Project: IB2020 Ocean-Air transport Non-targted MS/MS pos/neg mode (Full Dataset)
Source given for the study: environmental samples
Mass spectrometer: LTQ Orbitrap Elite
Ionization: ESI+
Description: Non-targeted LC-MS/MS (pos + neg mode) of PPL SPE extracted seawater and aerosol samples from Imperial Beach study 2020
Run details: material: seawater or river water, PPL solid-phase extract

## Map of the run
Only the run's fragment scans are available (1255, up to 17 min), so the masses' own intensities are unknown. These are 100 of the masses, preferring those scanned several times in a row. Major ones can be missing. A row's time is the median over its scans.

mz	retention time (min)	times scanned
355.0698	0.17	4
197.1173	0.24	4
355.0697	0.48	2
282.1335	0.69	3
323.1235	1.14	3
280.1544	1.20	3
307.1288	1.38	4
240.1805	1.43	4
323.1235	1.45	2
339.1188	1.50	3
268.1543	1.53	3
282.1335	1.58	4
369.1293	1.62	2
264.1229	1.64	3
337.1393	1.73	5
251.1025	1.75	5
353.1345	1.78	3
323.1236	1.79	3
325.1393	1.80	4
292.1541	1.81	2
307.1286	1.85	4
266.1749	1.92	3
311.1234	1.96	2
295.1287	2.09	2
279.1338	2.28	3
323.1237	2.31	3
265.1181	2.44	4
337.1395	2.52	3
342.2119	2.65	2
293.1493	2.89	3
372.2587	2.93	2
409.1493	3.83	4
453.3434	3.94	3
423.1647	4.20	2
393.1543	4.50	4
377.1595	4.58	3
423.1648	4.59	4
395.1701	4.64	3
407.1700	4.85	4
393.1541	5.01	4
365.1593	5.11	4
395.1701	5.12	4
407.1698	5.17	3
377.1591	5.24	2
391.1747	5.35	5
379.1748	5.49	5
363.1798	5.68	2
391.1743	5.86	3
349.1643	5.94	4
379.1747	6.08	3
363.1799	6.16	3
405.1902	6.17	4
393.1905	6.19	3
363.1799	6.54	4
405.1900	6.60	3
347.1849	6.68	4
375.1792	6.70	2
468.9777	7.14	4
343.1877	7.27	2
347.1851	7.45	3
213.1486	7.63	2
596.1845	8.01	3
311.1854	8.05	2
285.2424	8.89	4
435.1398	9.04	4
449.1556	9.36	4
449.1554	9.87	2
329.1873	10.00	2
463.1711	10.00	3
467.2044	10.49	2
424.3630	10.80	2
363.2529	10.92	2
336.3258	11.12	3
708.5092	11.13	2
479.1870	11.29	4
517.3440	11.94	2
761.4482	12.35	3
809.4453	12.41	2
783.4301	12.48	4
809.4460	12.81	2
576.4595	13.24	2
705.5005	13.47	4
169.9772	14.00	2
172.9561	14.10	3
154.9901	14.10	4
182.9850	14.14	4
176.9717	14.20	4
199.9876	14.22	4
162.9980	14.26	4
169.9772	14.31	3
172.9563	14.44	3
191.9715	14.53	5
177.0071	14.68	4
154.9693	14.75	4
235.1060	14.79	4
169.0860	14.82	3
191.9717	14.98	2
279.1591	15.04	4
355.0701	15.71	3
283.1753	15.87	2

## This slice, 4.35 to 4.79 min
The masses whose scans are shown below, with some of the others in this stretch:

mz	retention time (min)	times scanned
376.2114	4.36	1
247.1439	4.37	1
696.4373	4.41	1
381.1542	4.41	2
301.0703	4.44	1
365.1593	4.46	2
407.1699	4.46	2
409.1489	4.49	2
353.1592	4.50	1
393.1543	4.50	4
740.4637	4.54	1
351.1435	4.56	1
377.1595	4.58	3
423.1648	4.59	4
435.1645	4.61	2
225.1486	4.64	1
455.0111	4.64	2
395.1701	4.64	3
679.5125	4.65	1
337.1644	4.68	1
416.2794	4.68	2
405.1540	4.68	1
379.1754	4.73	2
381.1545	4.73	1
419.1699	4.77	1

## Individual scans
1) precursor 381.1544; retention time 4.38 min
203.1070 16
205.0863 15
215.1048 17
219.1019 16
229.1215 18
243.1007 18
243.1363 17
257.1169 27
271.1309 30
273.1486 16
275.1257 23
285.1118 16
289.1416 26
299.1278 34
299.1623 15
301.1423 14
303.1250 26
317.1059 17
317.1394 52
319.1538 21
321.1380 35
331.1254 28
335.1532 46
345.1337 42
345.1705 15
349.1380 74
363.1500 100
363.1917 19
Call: Neutral losses: C6H10O5 to 219.1019.

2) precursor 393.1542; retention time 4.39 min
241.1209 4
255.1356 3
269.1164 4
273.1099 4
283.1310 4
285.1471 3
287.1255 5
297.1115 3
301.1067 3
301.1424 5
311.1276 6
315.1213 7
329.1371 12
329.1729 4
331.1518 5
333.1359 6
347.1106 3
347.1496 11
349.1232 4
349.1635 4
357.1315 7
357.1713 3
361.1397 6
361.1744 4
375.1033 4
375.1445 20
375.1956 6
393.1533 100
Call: C20H25O8+; most likely C20H24O8 as [M+H]+. No structure assigned.
Fragment ions:
241.1209 C16H17O2+
269.1164 C17H17O3+
283.1310 C18H19O3+
285.1471 C18H21O3+
297.1115 C18H17O4+
301.1067 C17H17O5+
301.1424 C18H21O4+
311.1276 C19H19O4+
315.1213 C18H19O5+
329.1371 C19H21O5+
331.1518 C19H23O5+
347.1106 C18H19O7+
349.1635 C19H25O6+
357.1315 C20H21O6+
393.1533 precursor

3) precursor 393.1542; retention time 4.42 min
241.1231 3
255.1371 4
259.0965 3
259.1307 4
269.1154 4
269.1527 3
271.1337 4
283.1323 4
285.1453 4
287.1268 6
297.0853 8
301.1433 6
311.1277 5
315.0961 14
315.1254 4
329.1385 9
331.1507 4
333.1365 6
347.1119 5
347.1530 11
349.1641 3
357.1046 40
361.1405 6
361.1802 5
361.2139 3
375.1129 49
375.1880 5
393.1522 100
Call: Ion formula probably C20H25O8+.

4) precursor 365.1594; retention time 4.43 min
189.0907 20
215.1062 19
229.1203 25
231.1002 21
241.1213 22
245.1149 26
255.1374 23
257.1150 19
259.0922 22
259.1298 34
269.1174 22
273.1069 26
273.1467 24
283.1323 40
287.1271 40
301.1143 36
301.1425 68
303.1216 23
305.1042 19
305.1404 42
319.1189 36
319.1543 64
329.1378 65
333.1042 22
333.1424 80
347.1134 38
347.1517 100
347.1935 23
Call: Neutral losses: 2 H2O to 329.1378, CH2O2 + H2O to 301.1425.

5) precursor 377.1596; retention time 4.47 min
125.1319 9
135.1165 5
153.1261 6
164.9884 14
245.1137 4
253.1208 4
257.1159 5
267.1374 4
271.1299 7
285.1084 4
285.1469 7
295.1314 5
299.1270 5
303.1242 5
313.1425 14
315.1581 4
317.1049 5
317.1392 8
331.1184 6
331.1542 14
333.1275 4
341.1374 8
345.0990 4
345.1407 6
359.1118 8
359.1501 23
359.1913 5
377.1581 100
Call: Ion formula probably C20H25O7+. This scan alone may not settle the call.

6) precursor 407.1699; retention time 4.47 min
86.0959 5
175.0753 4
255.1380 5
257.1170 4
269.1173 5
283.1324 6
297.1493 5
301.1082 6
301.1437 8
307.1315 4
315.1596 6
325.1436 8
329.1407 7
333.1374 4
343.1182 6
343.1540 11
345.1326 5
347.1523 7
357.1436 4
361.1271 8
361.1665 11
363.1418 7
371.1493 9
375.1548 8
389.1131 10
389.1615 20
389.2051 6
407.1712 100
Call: Neutral losses: C2H6O to 361.1271. Small ions: 86.0959 C5H12N+. Often a marker: 86.0959 (leucine or isoleucine immonium); isomers are possible.

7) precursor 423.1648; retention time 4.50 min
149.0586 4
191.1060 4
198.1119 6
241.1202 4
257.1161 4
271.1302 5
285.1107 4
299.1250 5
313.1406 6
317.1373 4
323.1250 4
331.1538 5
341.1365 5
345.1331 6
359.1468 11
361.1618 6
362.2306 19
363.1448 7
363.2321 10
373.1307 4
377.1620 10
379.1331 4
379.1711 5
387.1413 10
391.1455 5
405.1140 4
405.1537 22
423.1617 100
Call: The ion is C21H27O9+.

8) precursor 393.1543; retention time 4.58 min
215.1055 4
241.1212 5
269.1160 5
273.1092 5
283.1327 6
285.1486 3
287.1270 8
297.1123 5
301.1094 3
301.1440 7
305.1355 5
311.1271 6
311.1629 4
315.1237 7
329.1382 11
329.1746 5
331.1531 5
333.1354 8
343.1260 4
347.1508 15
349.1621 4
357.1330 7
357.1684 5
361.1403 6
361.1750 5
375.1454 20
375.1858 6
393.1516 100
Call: C20H25O8+; most likely C20H24O8 as [M+H]+. No structure assigned.

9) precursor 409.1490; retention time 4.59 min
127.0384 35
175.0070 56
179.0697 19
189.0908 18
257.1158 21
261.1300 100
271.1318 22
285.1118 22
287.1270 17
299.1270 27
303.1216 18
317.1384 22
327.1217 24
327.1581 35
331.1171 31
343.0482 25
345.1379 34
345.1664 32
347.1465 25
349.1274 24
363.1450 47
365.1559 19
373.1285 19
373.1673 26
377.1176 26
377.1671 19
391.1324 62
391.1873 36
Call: Neutral losses: C2H4O2 to 349.1274. Small ions: 127.0384 C6H7O3+.

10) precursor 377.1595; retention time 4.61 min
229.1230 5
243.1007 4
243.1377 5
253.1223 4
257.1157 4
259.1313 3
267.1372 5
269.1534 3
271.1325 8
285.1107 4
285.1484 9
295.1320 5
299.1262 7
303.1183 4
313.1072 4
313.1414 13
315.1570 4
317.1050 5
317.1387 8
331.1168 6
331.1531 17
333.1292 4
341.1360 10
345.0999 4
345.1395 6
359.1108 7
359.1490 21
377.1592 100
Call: C20H25O7+; most likely C20H24O7 as [M+H]+. No structure assigned.
Fragment ions:
243.1007 C15H15O3+
243.1377 C16H19O2+
257.1157 C16H17O3+
259.1313 C16H19O3+
267.1372 C18H19O2+
269.1534 C18H21O2+
271.1325 C17H19O3+
285.1107 C17H17O4+
295.1320 C19H19O3+
299.1262 C18H19O4+
313.1414 C19H21O4+
315.1570 C19H23O4+
331.1168 C18H19O6+
331.1531 C19H23O5+
341.1360 C20H21O5+
377.1592 precursor

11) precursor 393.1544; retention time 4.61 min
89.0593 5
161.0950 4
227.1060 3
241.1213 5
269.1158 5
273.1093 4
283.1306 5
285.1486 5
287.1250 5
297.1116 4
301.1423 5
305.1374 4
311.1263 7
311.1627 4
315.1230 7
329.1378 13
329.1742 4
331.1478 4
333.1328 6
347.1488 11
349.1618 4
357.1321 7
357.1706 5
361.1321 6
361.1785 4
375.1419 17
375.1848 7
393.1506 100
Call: C20H25O8+; most likely C20H24O8 as [M+H]+. No structure assigned.
Fragment ions:
89.0593 C4H9O2+
161.0950 C11H13O+
227.1060 C15H15O2+
241.1213 C16H17O2+
269.1158 C17H17O3+
297.1116 C18H17O4+
301.1423 C18H21O4+
305.1374 C17H21O5+
311.1263 C19H19O4+
329.1378 C19H21O5+
333.1328 C18H21O6+
357.1321 C20H21O6+
375.1419 C20H23O7+
393.1506 precursor

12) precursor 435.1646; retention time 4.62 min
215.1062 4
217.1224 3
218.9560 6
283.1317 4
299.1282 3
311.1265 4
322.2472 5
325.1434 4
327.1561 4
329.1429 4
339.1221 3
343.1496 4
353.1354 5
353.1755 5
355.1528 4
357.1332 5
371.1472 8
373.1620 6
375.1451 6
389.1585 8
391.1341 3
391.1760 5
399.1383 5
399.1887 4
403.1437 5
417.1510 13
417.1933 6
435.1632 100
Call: The ion is C22H27O9+.

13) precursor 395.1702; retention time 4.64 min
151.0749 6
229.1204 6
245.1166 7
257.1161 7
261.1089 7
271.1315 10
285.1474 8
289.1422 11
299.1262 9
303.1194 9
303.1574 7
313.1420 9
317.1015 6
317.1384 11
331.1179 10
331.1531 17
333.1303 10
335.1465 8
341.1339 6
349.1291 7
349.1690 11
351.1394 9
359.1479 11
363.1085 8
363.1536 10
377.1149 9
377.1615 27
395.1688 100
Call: The ion is C20H27O8+.
Fragment ions:
151.0749 C9H11O2+
229.1204 C15H17O2+
245.1166 C15H17O3+
257.1161 C16H17O3+
271.1315 C17H19O3+
285.1474 C18H21O3+
289.1422 C17H21O4+
299.1262 C18H19O4+
303.1574 C18H23O4+
313.1420 C19H21O4+
317.1015 C17H17O6+
331.1531 C19H23O5+
335.1465 C18H23O6+
359.1479 C20H23O6+
395.1688 precursor

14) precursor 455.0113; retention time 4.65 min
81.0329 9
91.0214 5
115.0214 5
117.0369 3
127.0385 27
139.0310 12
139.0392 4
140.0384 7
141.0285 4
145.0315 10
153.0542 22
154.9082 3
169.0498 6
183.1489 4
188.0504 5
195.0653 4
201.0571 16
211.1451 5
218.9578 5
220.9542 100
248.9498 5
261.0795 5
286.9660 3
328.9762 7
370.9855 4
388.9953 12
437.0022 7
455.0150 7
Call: Small ions: 169.0498 C9H5N4+, 153.0542 C8H9O3+, 127.0385 C6H7O3+, 81.0329 C5H5O+.

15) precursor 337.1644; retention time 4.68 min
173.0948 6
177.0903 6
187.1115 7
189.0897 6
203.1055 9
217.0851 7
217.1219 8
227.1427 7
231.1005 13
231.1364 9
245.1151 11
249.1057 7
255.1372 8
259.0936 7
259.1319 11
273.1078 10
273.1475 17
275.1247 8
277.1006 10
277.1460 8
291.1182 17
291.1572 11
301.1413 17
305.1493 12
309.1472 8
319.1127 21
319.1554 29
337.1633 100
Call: C18H25O6+; most likely C18H24O6 as [M+H]+. No structure assigned.
Fragment ions:
173.0948 C12H13O+
177.0903 C11H13O2+
187.1115 C13H15O+
189.0897 C12H13O2+
203.1055 C13H15O2+
217.0851 C13H13O3+
217.1219 C14H17O2+
227.1427 C16H19O+
231.1005 C14H15O3+
231.1364 C15H19O2+
255.1372 C17H19O2+
259.1319 C16H19O3+
273.1475 C17H21O3+
291.1572 C17H23O4+
301.1413 C18H21O4+
337.1633 precursor

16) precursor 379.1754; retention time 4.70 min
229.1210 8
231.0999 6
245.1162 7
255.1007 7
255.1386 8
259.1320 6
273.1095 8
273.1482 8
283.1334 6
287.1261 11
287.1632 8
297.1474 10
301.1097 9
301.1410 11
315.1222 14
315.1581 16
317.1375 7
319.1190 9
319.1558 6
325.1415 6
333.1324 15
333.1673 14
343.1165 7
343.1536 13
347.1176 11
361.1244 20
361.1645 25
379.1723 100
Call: C20H27O7+; most likely C20H26O7 as [M+H]+. No structure assigned.
Fragment ions:
229.1210 C15H17O2+
231.0999 C14H15O3+
245.1162 C15H17O3+
259.1320 C16H19O3+
273.1482 C17H21O3+
287.1261 C17H19O4+
287.1632 C18H23O3+
297.1474 C19H21O3+
315.1222 C18H19O5+
315.1581 C19H23O4+
317.1375 C18H21O5+
325.1415 C20H21O4+
333.1324 C18H21O6+
333.1673 C19H25O5+
343.1536 C20H23O5+
379.1723 precursor

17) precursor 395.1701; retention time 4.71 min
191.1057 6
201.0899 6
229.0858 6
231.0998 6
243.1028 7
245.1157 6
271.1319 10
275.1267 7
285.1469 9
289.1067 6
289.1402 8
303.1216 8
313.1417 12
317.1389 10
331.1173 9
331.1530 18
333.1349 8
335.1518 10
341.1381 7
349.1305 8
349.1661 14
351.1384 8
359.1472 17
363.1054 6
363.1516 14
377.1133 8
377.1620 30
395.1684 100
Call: C20H27O8+; most likely C20H26O8 as [M+H]+. No structure assigned.
Fragment ions:
191.1057 C12H15O2+
201.0899 C13H13O2+
229.0858 C14H13O3+
231.0998 C14H15O3+
245.1157 C15H17O3+
271.1319 C17H19O3+
275.1267 C16H19O4+
285.1469 C18H21O3+
289.1067 C16H17O5+
303.1216 C17H19O5+
313.1417 C19H21O4+
331.1173 C18H19O6+
331.1530 C19H23O5+
341.1381 C20H21O5+
359.1472 C20H23O6+
395.1684 precursor

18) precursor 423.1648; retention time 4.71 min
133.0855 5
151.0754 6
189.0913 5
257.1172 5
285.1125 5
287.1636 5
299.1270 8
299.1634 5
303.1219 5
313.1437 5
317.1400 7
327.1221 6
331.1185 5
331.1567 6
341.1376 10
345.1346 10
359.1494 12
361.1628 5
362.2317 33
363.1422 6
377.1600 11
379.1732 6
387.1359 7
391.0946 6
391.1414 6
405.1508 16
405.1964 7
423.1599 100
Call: Neutral losses: CO2 to 379.1732, C2H4O2 to 363.1422. Small ions: 133.0855 C6H13O3+. Often a marker: 133.0855 (polyethylene glycol unit); isomers are possible.

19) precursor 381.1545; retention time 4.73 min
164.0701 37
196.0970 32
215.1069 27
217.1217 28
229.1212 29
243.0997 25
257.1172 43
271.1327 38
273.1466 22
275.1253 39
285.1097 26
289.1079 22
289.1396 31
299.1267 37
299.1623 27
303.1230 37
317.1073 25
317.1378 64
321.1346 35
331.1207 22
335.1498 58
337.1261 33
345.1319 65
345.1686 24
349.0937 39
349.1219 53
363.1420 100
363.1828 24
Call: Neutral losses: H2O to 363.1420, 2 H2O to 345.1319, CH2O2 + H2O to 317.1378.

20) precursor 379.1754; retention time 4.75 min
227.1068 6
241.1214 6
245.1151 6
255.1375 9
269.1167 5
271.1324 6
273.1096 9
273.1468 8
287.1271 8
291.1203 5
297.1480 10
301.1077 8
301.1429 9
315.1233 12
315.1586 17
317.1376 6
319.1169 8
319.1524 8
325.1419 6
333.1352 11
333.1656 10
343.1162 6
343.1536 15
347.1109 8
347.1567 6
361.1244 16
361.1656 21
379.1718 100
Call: C20H27O7+; most likely C20H26O7 as [M+H]+. No structure assigned.

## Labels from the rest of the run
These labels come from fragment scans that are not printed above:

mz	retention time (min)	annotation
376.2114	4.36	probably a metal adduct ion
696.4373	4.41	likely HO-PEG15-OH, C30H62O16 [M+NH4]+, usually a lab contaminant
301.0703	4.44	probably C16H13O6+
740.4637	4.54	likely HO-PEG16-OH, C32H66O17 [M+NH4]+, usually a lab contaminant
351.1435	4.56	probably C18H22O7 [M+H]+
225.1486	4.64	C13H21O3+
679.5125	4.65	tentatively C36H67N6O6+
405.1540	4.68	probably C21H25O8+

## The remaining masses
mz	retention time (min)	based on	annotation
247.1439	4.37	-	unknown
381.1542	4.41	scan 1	unknown
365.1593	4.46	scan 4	unknown
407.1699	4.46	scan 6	unknown
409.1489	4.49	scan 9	unknown
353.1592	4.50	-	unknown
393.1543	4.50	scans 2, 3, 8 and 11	probably C20H24O8 [M+H]+
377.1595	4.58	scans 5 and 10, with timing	probably [M+H-H2O]+ of the molecule that gives 395.1701 (C20H26O8)
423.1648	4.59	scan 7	probably C21H27O9+
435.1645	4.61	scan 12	probably C22H27O9+
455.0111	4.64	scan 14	unknown
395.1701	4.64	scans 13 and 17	probably C20H26O8 [M+H]+
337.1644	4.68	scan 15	probably C18H24O6 [M+H]+
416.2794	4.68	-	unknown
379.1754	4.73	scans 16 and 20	probably C20H26O7 [M+H]+
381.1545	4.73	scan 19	unknown
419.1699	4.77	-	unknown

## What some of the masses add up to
- At 4.64 min, 2 masses probably come from one molecule, C20H26O8: 395.1701 [M+H]+ and 377.1595 [M+H-H2O]+.